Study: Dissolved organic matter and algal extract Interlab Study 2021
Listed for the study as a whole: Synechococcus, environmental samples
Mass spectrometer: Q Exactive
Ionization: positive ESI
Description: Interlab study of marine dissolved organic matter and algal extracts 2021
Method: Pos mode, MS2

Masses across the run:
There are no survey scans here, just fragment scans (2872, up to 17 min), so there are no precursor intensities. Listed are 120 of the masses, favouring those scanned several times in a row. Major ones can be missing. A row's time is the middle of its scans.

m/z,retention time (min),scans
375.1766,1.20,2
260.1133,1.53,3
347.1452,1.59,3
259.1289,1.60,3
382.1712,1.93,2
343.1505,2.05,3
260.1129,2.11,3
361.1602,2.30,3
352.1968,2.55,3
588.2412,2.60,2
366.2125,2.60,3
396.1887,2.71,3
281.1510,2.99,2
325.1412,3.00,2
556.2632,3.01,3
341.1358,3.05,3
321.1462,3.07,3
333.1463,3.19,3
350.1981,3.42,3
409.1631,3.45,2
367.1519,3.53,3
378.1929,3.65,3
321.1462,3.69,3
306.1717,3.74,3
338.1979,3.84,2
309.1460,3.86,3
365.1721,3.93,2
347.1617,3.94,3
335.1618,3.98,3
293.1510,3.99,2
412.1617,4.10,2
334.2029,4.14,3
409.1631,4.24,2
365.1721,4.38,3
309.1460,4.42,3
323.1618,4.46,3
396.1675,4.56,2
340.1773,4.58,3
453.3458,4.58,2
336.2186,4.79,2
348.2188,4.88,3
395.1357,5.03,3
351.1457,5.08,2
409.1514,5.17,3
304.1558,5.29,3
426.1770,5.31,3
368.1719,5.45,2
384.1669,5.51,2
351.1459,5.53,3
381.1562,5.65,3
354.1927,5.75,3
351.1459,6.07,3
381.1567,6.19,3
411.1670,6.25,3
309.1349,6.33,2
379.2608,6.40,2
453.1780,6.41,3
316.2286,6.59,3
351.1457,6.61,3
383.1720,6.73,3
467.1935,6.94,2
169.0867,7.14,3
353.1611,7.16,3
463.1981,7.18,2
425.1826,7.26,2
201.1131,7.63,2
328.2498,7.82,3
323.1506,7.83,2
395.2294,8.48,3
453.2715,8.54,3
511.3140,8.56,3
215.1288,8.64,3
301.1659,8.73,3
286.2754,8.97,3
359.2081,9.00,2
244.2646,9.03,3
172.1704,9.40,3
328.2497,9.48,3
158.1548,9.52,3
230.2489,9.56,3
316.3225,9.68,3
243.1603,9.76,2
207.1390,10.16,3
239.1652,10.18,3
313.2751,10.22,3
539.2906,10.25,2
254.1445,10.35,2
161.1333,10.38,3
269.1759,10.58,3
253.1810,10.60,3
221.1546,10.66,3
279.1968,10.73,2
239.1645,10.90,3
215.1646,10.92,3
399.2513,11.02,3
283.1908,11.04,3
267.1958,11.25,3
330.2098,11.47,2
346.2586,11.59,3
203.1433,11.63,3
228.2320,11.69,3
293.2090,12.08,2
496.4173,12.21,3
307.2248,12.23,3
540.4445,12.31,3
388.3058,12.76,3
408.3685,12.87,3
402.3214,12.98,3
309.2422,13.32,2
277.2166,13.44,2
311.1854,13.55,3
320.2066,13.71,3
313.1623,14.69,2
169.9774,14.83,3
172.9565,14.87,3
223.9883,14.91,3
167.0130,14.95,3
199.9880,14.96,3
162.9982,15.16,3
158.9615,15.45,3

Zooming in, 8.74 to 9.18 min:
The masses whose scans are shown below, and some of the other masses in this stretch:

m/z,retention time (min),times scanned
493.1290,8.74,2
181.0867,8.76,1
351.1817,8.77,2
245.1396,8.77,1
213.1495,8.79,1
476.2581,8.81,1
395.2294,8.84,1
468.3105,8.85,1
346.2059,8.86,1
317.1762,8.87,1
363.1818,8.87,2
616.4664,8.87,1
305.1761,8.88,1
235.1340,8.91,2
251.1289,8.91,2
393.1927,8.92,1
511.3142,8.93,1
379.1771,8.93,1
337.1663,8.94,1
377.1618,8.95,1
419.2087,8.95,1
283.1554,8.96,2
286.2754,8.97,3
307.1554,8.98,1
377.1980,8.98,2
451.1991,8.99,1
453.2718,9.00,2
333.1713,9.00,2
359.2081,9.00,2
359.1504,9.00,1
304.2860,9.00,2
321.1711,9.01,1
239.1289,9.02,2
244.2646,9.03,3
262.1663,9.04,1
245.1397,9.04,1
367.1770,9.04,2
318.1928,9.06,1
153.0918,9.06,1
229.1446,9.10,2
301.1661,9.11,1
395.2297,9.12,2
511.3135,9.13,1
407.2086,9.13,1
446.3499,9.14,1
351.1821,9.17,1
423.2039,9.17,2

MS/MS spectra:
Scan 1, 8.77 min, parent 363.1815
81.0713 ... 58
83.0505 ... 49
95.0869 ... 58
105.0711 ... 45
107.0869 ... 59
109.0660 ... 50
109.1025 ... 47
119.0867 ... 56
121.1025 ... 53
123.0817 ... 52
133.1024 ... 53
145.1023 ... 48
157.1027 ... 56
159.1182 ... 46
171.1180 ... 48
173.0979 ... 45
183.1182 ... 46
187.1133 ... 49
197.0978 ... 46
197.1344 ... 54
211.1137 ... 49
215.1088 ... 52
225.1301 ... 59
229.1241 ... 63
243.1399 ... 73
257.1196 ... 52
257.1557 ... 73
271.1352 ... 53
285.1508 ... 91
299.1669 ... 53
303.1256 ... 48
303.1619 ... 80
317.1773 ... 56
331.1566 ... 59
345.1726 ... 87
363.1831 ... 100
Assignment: Likely formula C20H26O6 ([M+H]+, ion C20H27O6+).
Peak assignments: 81.0713: C6H9+ | 83.0505: C5H7O+ | 95.0869: C7H11+ | 105.0711: C8H9+ | 107.0869: C8H11+ | 109.0660: C7H9O+ | 109.1025: C8H13+ | 119.0867: C9H11+ | 157.1027: C12H13+ | 159.1182: C12H15+ | 171.1180: C13H15+ | 173.0979: C12H13O+ | 183.1182: C14H15+ | 187.1133: C13H15O+ | 197.0978: C14H13O+ | 197.1344: C15H17+ | 211.1137: C15H15O+ | 215.1088: C14H15O2+ | 225.1301: C16H17O+ | 229.1241: C15H17O2+ | 243.1399: C16H19O2+ | 257.1196: C16H17O3+ | 257.1557: C17H21O2+ | 271.1352: C17H19O3+ | 285.1508: C18H21O3+ | 299.1669: C19H23O3+ | 303.1256: C17H19O5+ | 303.1619: C18H23O4+ | 317.1773: C19H25O4+ | 331.1566: C19H23O5+ | 345.1726: C20H25O5+ | 363.1831: C20H27O6+ precursor

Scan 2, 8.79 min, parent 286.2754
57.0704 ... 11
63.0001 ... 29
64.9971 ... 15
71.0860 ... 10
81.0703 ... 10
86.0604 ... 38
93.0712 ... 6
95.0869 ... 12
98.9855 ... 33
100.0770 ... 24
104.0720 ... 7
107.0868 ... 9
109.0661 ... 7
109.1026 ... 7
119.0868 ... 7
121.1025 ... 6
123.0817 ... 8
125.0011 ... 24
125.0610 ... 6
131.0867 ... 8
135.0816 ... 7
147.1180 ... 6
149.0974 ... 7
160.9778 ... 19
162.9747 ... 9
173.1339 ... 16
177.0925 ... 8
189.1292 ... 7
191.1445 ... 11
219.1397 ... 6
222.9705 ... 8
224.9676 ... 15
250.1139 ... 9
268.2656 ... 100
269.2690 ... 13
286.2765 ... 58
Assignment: Ion formula C17H36NO2+; adduct and structure open.
Peak assignments: 57.0704: C4H9+ | 71.0860: C5H11+ | 81.0703: C6H9+ | 86.0604: C4H8NO+ | 93.0712: C7H9+ | 95.0869: C7H11+ | 100.0770: C5H10NO+ | 104.0720: C4H10NO2+ | 107.0868: C8H11+ | 109.0661: C7H9O+ | 109.1026: C8H13+ | 119.0868: C9H11+ | 147.1180: C11H15+ | 268.2656: C17H34NO+ | 286.2765: C17H36NO2+ precursor
Ranked candidates for C17H35NO2 [M+H]+: 16-hydroxy-N-methylhexadecanamide, CNC(=O)CCCCCCCCCCCCCCCO, p=4% | 9-hydroxyheptadecanamide, CCCCCCCCC(O)CCCCCCCC(N)=O, p=4% | 11-hydroxyheptadecanamide, CCCCCCC(O)CCCCCCCCCC(N)=O, p=4% | 12-hydroxyheptadecanamide, CCCCCC(O)CCCCCCCCCCC(N)=O, p=3% | something else, p=85%

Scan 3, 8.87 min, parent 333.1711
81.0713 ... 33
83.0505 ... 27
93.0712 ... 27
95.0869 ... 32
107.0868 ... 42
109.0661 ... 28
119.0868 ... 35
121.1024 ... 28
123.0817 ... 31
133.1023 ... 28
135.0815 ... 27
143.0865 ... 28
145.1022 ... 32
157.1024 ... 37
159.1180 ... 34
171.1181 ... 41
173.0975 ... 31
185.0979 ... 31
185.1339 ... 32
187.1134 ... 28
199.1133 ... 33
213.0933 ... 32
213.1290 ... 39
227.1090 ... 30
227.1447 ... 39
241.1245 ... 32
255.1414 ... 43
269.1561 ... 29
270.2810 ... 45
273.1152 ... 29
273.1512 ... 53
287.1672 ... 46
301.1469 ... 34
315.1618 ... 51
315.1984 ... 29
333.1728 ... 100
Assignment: Ion formula C19H25O5+; adduct and structure open.
Peak assignments: 81.0713: C6H9+ | 83.0505: C5H7O+ | 93.0712: C7H9+ | 95.0869: C7H11+ | 107.0868: C8H11+ | 109.0661: C7H9O+ | 119.0868: C9H11+ | 143.0865: C11H11+ | 157.1024: C12H13+ | 159.1180: C12H15+ | 171.1181: C13H15+ | 173.0975: C12H13O+ | 185.0979: C13H13O+ | 185.1339: C14H17+ | 187.1134: C13H15O+ | 199.1133: C14H15O+ | 213.0933: C14H13O2+ | 213.1290: C15H17O+ | 227.1090: C15H15O2+ | 227.1447: C16H19O+ | 241.1245: C16H17O2+ | 269.1561: C18H21O2+ | 273.1152: C16H17O4+ | 273.1512: C17H21O3+ | 287.1672: C18H23O3+ | 301.1469: C18H21O4+ | 315.1618: C19H23O4+ | 333.1728: C19H25O5+ precursor

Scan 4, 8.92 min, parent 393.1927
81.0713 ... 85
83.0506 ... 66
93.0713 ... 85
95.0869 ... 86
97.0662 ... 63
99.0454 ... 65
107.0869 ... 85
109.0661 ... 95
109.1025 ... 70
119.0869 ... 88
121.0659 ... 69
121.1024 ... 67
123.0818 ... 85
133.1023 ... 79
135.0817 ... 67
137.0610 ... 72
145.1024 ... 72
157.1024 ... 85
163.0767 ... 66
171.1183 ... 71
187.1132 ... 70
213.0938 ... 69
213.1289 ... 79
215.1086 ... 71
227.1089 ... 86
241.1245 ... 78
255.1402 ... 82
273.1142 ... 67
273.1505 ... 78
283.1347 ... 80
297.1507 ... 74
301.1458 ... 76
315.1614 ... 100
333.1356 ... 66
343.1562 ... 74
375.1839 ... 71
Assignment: Likely formula C21H28O7 ([M+H]+, ion C21H29O7+).
Peak assignments: 81.0713: C6H9+ | 83.0506: C5H7O+ | 93.0713: C7H9+ | 95.0869: C7H11+ | 97.0662: C6H9O+ | 99.0454: C5H7O2+ | 107.0869: C8H11+ | 109.0661: C7H9O+ | 109.1025: C8H13+ | 119.0869: C9H11+ | 121.0659: C8H9O+ | 137.0610: C8H9O2+ | 157.1024: C12H13+ | 163.0767: C10H11O2+ | 171.1183: C13H15+ | 187.1132: C13H15O+ | 213.0938: C14H13O2+ | 213.1289: C15H17O+ | 215.1086: C14H15O2+ | 227.1089: C15H15O2+ | 241.1245: C16H17O2+ | 255.1402: C17H19O2+ | 273.1142: C16H17O4+ | 273.1505: C17H21O3+ | 283.1347: C18H19O3+ | 297.1507: C19H21O3+ | 301.1458: C18H21O4+ | 315.1614: C19H23O4+ | 333.1356: C18H21O6+ | 343.1562: C20H23O5+ | 375.1839: C21H27O6+

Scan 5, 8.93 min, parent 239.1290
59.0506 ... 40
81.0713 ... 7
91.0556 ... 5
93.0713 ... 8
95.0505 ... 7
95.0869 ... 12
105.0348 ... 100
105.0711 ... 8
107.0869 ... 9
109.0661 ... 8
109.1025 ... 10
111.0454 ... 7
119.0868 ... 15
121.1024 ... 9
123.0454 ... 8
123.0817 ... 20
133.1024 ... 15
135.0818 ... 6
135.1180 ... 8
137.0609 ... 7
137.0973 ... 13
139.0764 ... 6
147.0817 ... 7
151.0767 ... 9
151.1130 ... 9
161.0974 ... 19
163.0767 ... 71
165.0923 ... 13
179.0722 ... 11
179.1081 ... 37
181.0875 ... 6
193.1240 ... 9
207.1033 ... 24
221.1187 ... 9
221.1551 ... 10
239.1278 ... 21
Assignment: Likely formula C13H18O4 ([M+H]+, ion C13H19O4+). Likely class: Benzene and substituted derivatives.
Peak assignments: 59.0506: C3H7O+ | 81.0713: C6H9+ | 91.0556: C7H7+ | 93.0713: C7H9+ | 95.0505: C6H7O+ | 95.0869: C7H11+ | 105.0348: C7H5O+ | 105.0711: C8H9+ | 107.0869: C8H11+ | 109.0661: C7H9O+ | 109.1025: C8H13+ | 111.0454: C6H7O2+ | 119.0868: C9H11+ | 123.0454: C7H7O2+ | 135.1180: C10H15+ | 137.0609: C8H9O2+ | 137.0973: C9H13O+ | 139.0764: C8H11O2+ | 147.0817: C10H11O+ | 151.0767: C9H11O2+ | 151.1130: C10H15O+ | 161.0974: C11H13O+ | 163.0767: C10H11O2+ | 165.0923: C10H13O2+ | 179.0722: C10H11O3+ | 179.1081: C11H15O2+ | 181.0875: C10H13O3+ | 193.1240: C12H17O2+ | 207.1033: C12H15O3+ | 221.1187: C13H17O3+ | 239.1278: C13H19O4+ precursor

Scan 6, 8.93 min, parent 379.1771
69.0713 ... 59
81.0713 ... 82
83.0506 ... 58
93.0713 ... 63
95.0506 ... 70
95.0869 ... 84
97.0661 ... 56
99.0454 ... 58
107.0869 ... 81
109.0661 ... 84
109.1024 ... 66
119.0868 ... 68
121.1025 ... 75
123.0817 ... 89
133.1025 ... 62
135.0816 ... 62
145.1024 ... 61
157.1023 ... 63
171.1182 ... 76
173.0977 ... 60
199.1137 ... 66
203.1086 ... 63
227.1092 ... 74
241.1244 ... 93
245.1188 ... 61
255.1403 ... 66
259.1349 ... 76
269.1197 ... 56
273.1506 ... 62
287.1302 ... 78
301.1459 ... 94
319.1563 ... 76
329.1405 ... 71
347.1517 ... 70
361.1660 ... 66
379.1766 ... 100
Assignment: Likely formula C20H26O7 ([M+H]+, ion C20H27O7+).
Peak assignments: 69.0713: C5H9+ | 81.0713: C6H9+ | 83.0506: C5H7O+ | 93.0713: C7H9+ | 95.0506: C6H7O+ | 95.0869: C7H11+ | 97.0661: C6H9O+ | 99.0454: C5H7O2+ | 107.0869: C8H11+ | 109.0661: C7H9O+ | 109.1024: C8H13+ | 119.0868: C9H11+ | 157.1023: C12H13+ | 171.1182: C13H15+ | 173.0977: C12H13O+ | 199.1137: C14H15O+ | 203.1086: C13H15O2+ | 227.1092: C15H15O2+ | 241.1244: C16H17O2+ | 245.1188: C15H17O3+ | 255.1403: C17H19O2+ | 259.1349: C16H19O3+ | 269.1197: C17H17O3+ | 273.1506: C17H21O3+ | 287.1302: C17H19O4+ | 301.1459: C18H21O4+ | 319.1563: C18H23O5+ | 329.1405: C19H21O5+ | 347.1517: C19H23O6+ | 379.1766: C20H27O7+ precursor

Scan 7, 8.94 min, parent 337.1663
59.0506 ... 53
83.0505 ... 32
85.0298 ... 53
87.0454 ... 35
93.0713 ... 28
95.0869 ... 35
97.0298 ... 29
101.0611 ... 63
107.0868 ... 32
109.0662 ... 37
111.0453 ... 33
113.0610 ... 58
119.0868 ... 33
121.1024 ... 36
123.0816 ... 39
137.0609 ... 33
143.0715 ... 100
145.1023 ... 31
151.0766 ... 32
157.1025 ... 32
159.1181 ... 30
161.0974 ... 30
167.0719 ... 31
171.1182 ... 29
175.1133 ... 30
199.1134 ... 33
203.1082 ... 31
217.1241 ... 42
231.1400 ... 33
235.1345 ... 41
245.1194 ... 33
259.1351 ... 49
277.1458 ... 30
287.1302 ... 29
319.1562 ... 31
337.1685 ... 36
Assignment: Ion formula C18H25O6+; adduct and structure open.
Peak assignments: 59.0506: C3H7O+ | 83.0505: C5H7O+ | 85.0298: C4H5O2+ | 87.0454: C4H7O2+ | 93.0713: C7H9+ | 95.0869: C7H11+ | 97.0298: C5H5O2+ | 101.0611: C5H9O2+ | 107.0868: C8H11+ | 109.0662: C7H9O+ | 111.0453: C6H7O2+ | 113.0610: C6H9O2+ | 119.0868: C9H11+ | 137.0609: C8H9O2+ | 143.0715: C7H11O3+ | 151.0766: C9H11O2+ | 157.1025: C12H13+ | 159.1181: C12H15+ | 161.0974: C11H13O+ | 167.0719: C9H11O3+ | 171.1182: C13H15+ | 175.1133: C12H15O+ | 199.1134: C14H15O+ | 203.1082: C13H15O2+ | 217.1241: C14H17O2+ | 231.1400: C15H19O2+ | 235.1345: C14H19O3+ | 245.1194: C15H17O3+ | 259.1351: C16H19O3+ | 277.1458: C16H21O4+ | 287.1302: C17H19O4+ | 319.1562: C18H23O5+ | 337.1685: C18H25O6+ precursor

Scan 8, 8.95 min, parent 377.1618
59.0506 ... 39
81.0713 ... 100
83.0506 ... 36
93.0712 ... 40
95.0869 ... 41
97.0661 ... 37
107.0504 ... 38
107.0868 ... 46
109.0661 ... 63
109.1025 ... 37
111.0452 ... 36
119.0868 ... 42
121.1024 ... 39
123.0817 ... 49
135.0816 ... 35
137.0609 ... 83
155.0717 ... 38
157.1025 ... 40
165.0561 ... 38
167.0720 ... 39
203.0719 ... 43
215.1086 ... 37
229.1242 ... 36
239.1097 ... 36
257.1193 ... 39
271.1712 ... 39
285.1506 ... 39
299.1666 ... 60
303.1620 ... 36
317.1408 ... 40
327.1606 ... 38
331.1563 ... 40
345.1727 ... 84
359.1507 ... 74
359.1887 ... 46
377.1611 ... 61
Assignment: Ion formula C20H25O7+; adduct and structure open.
Peak assignments: 59.0506: C3H7O+ | 81.0713: C6H9+ | 83.0506: C5H7O+ | 93.0712: C7H9+ | 95.0869: C7H11+ | 97.0661: C6H9O+ | 107.0504: C7H7O+ | 107.0868: C8H11+ | 109.0661: C7H9O+ | 109.1025: C8H13+ | 111.0452: C6H7O2+ | 119.0868: C9H11+ | 137.0609: C8H9O2+ | 155.0717: C8H11O3+ | 157.1025: C12H13+ | 165.0561: C9H9O3+ | 167.0720: C9H11O3+ | 203.0719: C12H11O3+ | 215.1086: C14H15O2+ | 229.1242: C15H17O2+ | 239.1097: C16H15O2+ | 257.1193: C16H17O3+ | 271.1712: C18H23O2+ | 285.1506: C18H21O3+ | 299.1666: C19H23O3+ | 303.1620: C18H23O4+ | 317.1408: C18H21O5+ | 331.1563: C19H23O5+ | 377.1611: C20H25O7+ precursor

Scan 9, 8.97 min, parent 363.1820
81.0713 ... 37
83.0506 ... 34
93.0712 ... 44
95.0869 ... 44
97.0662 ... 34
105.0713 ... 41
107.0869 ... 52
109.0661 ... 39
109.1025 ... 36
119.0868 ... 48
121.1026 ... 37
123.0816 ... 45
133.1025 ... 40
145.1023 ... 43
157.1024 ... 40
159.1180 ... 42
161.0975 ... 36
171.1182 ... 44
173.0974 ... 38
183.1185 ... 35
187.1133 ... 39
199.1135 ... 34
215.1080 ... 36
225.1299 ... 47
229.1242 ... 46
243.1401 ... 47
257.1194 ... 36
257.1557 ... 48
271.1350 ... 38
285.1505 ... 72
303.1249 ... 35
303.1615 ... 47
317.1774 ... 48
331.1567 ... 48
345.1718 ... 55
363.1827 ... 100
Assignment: Likely formula C20H26O6 ([M+H]+, ion C20H27O6+).
Peak assignments: 81.0713: C6H9+ | 83.0506: C5H7O+ | 93.0712: C7H9+ | 95.0869: C7H11+ | 97.0662: C6H9O+ | 105.0713: C8H9+ | 107.0869: C8H11+ | 109.0661: C7H9O+ | 109.1025: C8H13+ | 119.0868: C9H11+ | 157.1024: C12H13+ | 159.1180: C12H15+ | 161.0975: C11H13O+ | 171.1182: C13H15+ | 173.0974: C12H13O+ | 183.1185: C14H15+ | 187.1133: C13H15O+ | 199.1135: C14H15O+ | 215.1080: C14H15O2+ | 225.1299: C16H17O+ | 229.1242: C15H17O2+ | 243.1401: C16H19O2+ | 257.1194: C16H17O3+ | 257.1557: C17H21O2+ | 271.1350: C17H19O3+ | 285.1505: C18H21O3+ | 303.1249: C17H19O5+ | 303.1615: C18H23O4+ | 317.1774: C19H25O4+ | 331.1567: C19H23O5+ | 345.1718: C20H25O5+ | 363.1827: C20H27O6+ precursor

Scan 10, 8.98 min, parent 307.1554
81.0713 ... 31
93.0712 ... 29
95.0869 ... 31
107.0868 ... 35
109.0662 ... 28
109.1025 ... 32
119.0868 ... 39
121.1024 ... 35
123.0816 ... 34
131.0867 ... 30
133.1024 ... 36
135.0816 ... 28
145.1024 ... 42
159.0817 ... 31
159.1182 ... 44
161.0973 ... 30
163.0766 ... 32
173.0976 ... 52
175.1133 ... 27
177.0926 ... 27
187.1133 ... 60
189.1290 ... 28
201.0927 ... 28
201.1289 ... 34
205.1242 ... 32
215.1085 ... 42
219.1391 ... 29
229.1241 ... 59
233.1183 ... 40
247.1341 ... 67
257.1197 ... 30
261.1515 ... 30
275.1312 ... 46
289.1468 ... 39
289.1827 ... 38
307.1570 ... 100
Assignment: Ion formula C17H23O5+; adduct and structure open.
Peak assignments: 81.0713: C6H9+ | 93.0712: C7H9+ | 95.0869: C7H11+ | 107.0868: C8H11+ | 109.0662: C7H9O+ | 109.1025: C8H13+ | 119.0868: C9H11+ | 131.0867: C10H11+ | 159.0817: C11H11O+ | 159.1182: C12H15+ | 161.0973: C11H13O+ | 163.0766: C10H11O2+ | 173.0976: C12H13O+ | 175.1133: C12H15O+ | 177.0926: C11H13O2+ | 187.1133: C13H15O+ | 189.1290: C13H17O+ | 201.0927: C13H13O2+ | 201.1289: C14H17O+ | 205.1242: C13H17O2+ | 215.1085: C14H15O2+ | 219.1391: C14H19O2+ | 229.1241: C15H17O2+ | 233.1183: C14H17O3+ | 247.1341: C15H19O3+ | 257.1197: C16H17O3+ | 261.1515: C16H21O3+ | 275.1312: C16H19O4+ | 289.1468: C17H21O4+ | 307.1570: C17H23O5+ precursor

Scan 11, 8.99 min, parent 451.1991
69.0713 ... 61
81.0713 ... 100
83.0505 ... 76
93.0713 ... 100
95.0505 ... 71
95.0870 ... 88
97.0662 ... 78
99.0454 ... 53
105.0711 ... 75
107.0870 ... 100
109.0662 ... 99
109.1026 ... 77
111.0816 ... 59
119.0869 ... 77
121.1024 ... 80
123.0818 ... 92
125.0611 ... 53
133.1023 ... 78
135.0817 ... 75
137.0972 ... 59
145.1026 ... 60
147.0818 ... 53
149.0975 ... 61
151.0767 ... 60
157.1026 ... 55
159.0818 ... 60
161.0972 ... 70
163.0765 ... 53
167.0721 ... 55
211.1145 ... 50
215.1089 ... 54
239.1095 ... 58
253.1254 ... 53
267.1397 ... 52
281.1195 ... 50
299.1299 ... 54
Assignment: Ion formula C23H31O9+; adduct and structure open.
Peak assignments: 69.0713: C5H9+ | 81.0713: C6H9+ | 83.0505: C5H7O+ | 93.0713: C7H9+ | 95.0505: C6H7O+ | 95.0870: C7H11+ | 97.0662: C6H9O+ | 99.0454: C5H7O2+ | 105.0711: C8H9+ | 107.0870: C8H11+ | 109.0662: C7H9O+ | 109.1026: C8H13+ | 111.0816: C7H11O+ | 119.0869: C9H11+ | 125.0611: C7H9O2+ | 137.0972: C9H13O+ | 147.0818: C10H11O+ | 149.0975: C10H13O+ | 151.0767: C9H11O2+ | 157.1026: C12H13+ | 159.0818: C11H11O+ | 161.0972: C11H13O+ | 163.0765: C10H11O2+ | 167.0721: C9H11O3+ | 211.1145: C15H15O+ | 215.1089: C14H15O2+ | 239.1095: C16H15O2+ | 253.1254: C17H17O2+ | 267.1397: C18H19O2+ | 299.1299: C18H19O4+

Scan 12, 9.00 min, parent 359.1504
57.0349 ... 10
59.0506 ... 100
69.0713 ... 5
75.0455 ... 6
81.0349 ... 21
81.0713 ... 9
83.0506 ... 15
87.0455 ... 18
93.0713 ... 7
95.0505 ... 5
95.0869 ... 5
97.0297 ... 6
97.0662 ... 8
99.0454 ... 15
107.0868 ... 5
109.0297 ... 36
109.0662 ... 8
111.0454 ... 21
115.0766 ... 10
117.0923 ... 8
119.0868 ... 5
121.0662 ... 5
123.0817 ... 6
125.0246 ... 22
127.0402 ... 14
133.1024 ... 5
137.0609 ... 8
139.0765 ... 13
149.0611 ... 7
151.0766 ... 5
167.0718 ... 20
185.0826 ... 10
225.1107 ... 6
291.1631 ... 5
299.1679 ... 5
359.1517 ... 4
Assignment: Ion formula probably C20H23O6+.
Peak assignments: 57.0349: C3H5O+ | 59.0506: C3H7O+ | 69.0713: C5H9+ | 75.0455: C3H7O2+ | 81.0349: C5H5O+ | 81.0713: C6H9+ | 83.0506: C5H7O+ | 87.0455: C4H7O2+ | 93.0713: C7H9+ | 95.0505: C6H7O+ | 95.0869: C7H11+ | 97.0297: C5H5O2+ | 97.0662: C6H9O+ | 99.0454: C5H7O2+ | 107.0868: C8H11+ | 109.0297: C6H5O2+ | 109.0662: C7H9O+ | 111.0454: C6H7O2+ | 115.0766: C6H11O2+ | 117.0923: C6H13O2+ | 119.0868: C9H11+ | 121.0662: C8H9O+ | 125.0246: C6H5O3+ | 127.0402: C6H7O3+ | 137.0609: C8H9O2+ | 139.0765: C8H11O2+ | 149.0611: C9H9O2+ | 151.0766: C9H11O2+ | 167.0718: C9H11O3+ | 185.0826: C9H13O4+ | 359.1517: C20H23O6+ precursor

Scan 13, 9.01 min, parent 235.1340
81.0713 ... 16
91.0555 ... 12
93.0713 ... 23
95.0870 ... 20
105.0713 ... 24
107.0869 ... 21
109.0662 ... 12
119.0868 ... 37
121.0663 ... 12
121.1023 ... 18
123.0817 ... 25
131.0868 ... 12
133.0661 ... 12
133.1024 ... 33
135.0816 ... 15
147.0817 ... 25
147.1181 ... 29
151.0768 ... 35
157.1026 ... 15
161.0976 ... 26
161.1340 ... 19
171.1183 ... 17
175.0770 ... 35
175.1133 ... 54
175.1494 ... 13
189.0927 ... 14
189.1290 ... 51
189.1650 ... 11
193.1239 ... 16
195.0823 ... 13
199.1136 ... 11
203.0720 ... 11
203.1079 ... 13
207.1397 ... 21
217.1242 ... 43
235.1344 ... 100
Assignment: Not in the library, but it fragments like Terrecyclic Acid (C=C1C(=O)CC2C3CCC(C(=O)O)C12CC3(C)C) offset by -14.0157 = -CH2. Formula C14H18O3, [M+H]+. The link is tentative.
Peak assignments: 81.0713: C6H9+ | 91.0555: C7H7+ | 93.0713: C7H9+ | 95.0870: C7H11+ | 105.0713: C8H9+ | 107.0869: C8H11+ | 109.0662: C7H9O+ | 119.0868: C9H11+ | 131.0868: C10H11+ | 133.0661: C9H9O+ | 147.0817: C10H11O+ | 147.1181: C11H15+ | 151.0768: C9H11O2+ | 157.1026: C12H13+ | 161.0976: C11H13O+ | 161.1340: C12H17+ | 171.1183: C13H15+ | 175.0770: C11H11O2+ | 175.1133: C12H15O+ | 189.1290: C13H17O+ | 193.1239: C12H17O2+ | 199.1136: C14H15O+ | 207.1397: C13H19O2+ | 217.1242: C14H17O2+ | 235.1344: C14H19O3+ precursor

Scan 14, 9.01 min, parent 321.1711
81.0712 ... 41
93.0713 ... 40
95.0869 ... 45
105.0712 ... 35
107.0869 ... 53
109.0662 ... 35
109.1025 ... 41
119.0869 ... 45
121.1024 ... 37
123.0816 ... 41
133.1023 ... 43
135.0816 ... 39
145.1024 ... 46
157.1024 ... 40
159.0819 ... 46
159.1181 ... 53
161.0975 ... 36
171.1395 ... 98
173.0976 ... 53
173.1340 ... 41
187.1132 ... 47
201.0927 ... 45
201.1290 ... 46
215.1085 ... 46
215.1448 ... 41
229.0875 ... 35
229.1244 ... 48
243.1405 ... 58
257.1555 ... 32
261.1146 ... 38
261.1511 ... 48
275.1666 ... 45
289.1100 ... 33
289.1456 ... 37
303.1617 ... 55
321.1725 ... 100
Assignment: Ion formula C18H25O5+; adduct and structure open.
Peak assignments: 81.0712: C6H9+ | 93.0713: C7H9+ | 95.0869: C7H11+ | 105.0712: C8H9+ | 107.0869: C8H11+ | 109.0662: C7H9O+ | 109.1025: C8H13+ | 119.0869: C9H11+ | 157.1024: C12H13+ | 159.0819: C11H11O+ | 159.1181: C12H15+ | 161.0975: C11H13O+ | 171.1395: C10H19O2+ | 173.0976: C12H13O+ | 173.1340: C13H17+ | 187.1132: C13H15O+ | 201.0927: C13H13O2+ | 201.1290: C14H17O+ | 215.1085: C14H15O2+ | 215.1448: C15H19O+ | 229.1244: C15H17O2+ | 243.1405: C16H19O2+ | 257.1555: C17H21O2+ | 261.1146: C15H17O4+ | 261.1511: C16H21O3+ | 275.1666: C17H23O3+ | 289.1456: C17H21O4+ | 303.1617: C18H23O4+ | 321.1725: C18H25O5+ precursor

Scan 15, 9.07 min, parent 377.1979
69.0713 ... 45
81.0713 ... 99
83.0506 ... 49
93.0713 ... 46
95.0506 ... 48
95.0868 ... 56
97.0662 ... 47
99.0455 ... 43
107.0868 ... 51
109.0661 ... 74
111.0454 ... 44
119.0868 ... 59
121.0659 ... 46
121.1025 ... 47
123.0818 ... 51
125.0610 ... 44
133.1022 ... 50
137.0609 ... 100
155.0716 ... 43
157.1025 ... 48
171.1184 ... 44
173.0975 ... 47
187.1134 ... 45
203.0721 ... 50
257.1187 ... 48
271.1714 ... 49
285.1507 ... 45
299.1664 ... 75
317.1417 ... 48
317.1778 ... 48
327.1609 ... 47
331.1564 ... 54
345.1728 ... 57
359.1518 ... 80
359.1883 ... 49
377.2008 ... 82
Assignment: Ion formula C21H29O6+; adduct and structure open.
Peak assignments: 69.0713: C5H9+ | 81.0713: C6H9+ | 83.0506: C5H7O+ | 93.0713: C7H9+ | 95.0506: C6H7O+ | 95.0868: C7H11+ | 97.0662: C6H9O+ | 99.0455: C5H7O2+ | 107.0868: C8H11+ | 109.0661: C7H9O+ | 111.0454: C6H7O2+ | 119.0868: C9H11+ | 121.0659: C8H9O+ | 125.0610: C7H9O2+ | 137.0609: C8H9O2+ | 155.0716: C8H11O3+ | 157.1025: C12H13+ | 171.1184: C13H15+ | 173.0975: C12H13O+ | 187.1134: C13H15O+ | 203.0721: C12H11O3+ | 257.1187: C16H17O3+ | 271.1714: C18H23O2+ | 285.1507: C18H21O3+ | 299.1664: C19H23O3+ | 317.1417: C18H21O5+ | 317.1778: C19H25O4+ | 331.1564: C19H23O5+ | 345.1728: C20H25O5+ | 359.1883: C21H27O5+ | 377.2008: C21H29O6+ precursor

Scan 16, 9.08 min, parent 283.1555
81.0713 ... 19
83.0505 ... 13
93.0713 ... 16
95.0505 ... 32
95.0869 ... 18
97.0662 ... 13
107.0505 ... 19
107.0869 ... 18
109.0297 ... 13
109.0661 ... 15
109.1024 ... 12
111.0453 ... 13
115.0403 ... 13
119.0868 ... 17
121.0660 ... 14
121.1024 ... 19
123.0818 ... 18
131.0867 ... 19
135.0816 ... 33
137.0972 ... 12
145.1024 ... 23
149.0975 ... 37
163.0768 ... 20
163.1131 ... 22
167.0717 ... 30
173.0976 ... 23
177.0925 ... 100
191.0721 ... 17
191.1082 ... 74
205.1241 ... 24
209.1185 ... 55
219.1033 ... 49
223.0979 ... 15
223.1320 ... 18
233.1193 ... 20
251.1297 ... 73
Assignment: Likely formula C15H22O5 ([M+H]+, ion C15H23O5+).
Peak assignments: 81.0713: C6H9+ | 83.0505: C5H7O+ | 93.0713: C7H9+ | 95.0505: C6H7O+ | 95.0869: C7H11+ | 97.0662: C6H9O+ | 107.0505: C7H7O+ | 107.0869: C8H11+ | 109.0297: C6H5O2+ | 109.0661: C7H9O+ | 109.1024: C8H13+ | 111.0453: C6H7O2+ | 115.0403: C5H7O3+ | 119.0868: C9H11+ | 121.0660: C8H9O+ | 131.0867: C10H11+ | 137.0972: C9H13O+ | 149.0975: C10H13O+ | 163.0768: C10H11O2+ | 163.1131: C11H15O+ | 167.0717: C9H11O3+ | 173.0976: C12H13O+ | 177.0925: C11H13O2+ | 191.1082: C12H15O2+ | 205.1241: C13H17O2+ | 209.1185: C12H17O3+ | 219.1033: C13H15O3+ | 223.0979: C12H15O4+ | 233.1193: C14H17O3+ | 251.1297: C14H19O4+

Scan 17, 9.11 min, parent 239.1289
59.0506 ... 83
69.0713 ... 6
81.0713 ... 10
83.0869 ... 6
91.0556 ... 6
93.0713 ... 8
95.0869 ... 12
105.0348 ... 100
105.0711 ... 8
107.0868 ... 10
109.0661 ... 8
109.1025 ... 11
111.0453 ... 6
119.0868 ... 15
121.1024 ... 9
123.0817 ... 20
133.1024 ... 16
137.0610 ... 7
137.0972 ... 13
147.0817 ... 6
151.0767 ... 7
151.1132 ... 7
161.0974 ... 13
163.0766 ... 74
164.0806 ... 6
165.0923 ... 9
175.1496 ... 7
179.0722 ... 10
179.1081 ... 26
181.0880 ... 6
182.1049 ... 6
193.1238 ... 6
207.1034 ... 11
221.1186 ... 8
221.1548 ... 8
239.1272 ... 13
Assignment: Likely formula C13H18O4 ([M+H]+, ion C13H19O4+).
Peak assignments: 59.0506: C3H7O+ | 69.0713: C5H9+ | 81.0713: C6H9+ | 83.0869: C6H11+ | 91.0556: C7H7+ | 93.0713: C7H9+ | 95.0869: C7H11+ | 105.0348: C7H5O+ | 105.0711: C8H9+ | 107.0868: C8H11+ | 109.0661: C7H9O+ | 109.1025: C8H13+ | 111.0453: C6H7O2+ | 119.0868: C9H11+ | 137.0610: C8H9O2+ | 137.0972: C9H13O+ | 147.0817: C10H11O+ | 151.0767: C9H11O2+ | 151.1132: C10H15O+ | 161.0974: C11H13O+ | 163.0766: C10H11O2+ | 165.0923: C10H13O2+ | 179.0722: C10H11O3+ | 179.1081: C11H15O2+ | 181.0880: C10H13O3+ | 193.1238: C12H17O2+ | 207.1034: C12H15O3+ | 221.1186: C13H17O3+ | 239.1272: C13H19O4+ precursor

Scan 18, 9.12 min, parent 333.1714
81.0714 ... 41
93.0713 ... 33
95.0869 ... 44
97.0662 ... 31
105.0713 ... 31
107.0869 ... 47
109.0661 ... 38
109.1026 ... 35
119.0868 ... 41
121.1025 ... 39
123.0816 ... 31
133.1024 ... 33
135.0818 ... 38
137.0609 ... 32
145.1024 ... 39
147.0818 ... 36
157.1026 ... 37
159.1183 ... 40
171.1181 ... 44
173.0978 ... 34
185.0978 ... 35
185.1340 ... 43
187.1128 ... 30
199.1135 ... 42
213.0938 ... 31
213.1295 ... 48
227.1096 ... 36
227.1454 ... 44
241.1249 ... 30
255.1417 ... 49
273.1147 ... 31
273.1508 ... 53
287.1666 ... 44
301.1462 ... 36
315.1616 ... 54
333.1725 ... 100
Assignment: Ion formula C19H25O5+; adduct and structure open.
Peak assignments: 81.0714: C6H9+ | 93.0713: C7H9+ | 95.0869: C7H11+ | 97.0662: C6H9O+ | 105.0713: C8H9+ | 107.0869: C8H11+ | 109.0661: C7H9O+ | 109.1026: C8H13+ | 119.0868: C9H11+ | 137.0609: C8H9O2+ | 147.0818: C10H11O+ | 157.1026: C12H13+ | 159.1183: C12H15+ | 171.1181: C13H15+ | 173.0978: C12H13O+ | 185.0978: C13H13O+ | 185.1340: C14H17+ | 187.1128: C13H15O+ | 199.1135: C14H15O+ | 213.0938: C14H13O2+ | 213.1295: C15H17O+ | 227.1096: C15H15O2+ | 227.1454: C16H19O+ | 241.1249: C16H17O2+ | 273.1147: C16H17O4+ | 273.1508: C17H21O3+ | 287.1666: C18H23O3+ | 301.1462: C18H21O4+ | 315.1616: C19H23O4+ | 333.1725: C19H25O5+ precursor

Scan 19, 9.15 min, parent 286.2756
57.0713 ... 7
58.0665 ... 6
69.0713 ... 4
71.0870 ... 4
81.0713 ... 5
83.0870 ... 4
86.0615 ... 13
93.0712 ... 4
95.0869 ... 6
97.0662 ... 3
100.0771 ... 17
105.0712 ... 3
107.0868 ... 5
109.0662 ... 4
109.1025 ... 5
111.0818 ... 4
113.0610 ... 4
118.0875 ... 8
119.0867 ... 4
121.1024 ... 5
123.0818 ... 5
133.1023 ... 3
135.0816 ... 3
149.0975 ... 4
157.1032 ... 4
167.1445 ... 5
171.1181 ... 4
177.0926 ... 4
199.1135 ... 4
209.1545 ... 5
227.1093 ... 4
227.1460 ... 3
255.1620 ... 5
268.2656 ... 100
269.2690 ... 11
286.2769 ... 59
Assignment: Ion formula C17H36NO2+; adduct and structure open.
Peak assignments: 57.0713: C4H9+ | 71.0870: C5H11+ | 81.0713: C6H9+ | 93.0712: C7H9+ | 95.0869: C7H11+ | 107.0868: C8H11+ | 109.1025: C8H13+ | 119.0867: C9H11+ | 268.2656: C17H34NO+ | 286.2769: C17H36NO2+ precursor

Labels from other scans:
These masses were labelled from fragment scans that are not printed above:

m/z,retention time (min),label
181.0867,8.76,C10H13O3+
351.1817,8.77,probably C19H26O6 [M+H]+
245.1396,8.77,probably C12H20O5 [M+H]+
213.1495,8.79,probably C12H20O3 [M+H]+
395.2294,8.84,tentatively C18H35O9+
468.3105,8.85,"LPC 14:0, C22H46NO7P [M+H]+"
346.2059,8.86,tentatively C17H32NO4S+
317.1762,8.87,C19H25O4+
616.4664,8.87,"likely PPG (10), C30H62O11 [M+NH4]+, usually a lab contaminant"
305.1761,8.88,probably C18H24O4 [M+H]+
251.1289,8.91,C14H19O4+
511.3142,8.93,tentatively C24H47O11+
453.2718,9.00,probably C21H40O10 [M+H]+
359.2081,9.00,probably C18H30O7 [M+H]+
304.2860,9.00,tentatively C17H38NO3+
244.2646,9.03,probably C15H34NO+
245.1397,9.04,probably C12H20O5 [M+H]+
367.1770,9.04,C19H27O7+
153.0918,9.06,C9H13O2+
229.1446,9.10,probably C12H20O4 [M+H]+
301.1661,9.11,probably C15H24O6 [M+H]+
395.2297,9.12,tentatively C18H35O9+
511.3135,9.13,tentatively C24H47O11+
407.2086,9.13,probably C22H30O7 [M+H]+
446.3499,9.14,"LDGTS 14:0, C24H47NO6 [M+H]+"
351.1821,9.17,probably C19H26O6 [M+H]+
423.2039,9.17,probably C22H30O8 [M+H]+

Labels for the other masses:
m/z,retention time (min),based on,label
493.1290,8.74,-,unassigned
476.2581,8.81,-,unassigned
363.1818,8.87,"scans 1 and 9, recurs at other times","probably C20H26O6 [M+H]+ (perhaps background, or a peak's tail)"
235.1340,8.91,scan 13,probably C14H18O3 [M+H]+
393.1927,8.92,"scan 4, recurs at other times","probably C21H28O7 [M+H]+ (perhaps background, or a peak's tail)"
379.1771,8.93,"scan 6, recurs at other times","probably C20H26O7 [M+H]+ (perhaps background, or a peak's tail)"
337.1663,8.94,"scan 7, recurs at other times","C18H25O6+ (perhaps background, or a peak's tail)"
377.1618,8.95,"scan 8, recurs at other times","C20H25O7+ (perhaps background, or a peak's tail)"
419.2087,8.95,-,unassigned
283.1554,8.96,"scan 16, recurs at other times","probably C15H22O5 [M+H]+ (perhaps background, or a peak's tail)"
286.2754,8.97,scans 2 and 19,C17H36NO2+
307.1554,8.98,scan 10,C17H23O5+
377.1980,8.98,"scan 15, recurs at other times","C21H29O6+ (perhaps background, or a peak's tail)"
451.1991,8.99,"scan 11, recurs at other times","C23H31O9+ (perhaps background, or a peak's tail)"
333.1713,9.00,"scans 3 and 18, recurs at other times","C19H25O5+ (perhaps background, or a peak's tail)"
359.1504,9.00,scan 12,tentatively C20H23O6+
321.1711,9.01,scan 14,C18H25O5+
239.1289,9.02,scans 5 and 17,probably C13H18O4 [M+H]+
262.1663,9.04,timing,probably [M+NH4]+ of the molecule that gives 245.1397 (C12H20O5)
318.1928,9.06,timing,probably [M+NH4]+ of the molecule that gives 301.1661 (C15H24O6)

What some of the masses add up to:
- At 9.04 min, 2 masses probably come from one molecule, C12H20O5: 245.1397 [M+H]+ and 262.1663 [M+NH4]+.
- At 9.11 min, 2 masses probably come from one molecule, C15H24O6: 301.1661 [M+H]+ and 318.1928 [M+NH4]+.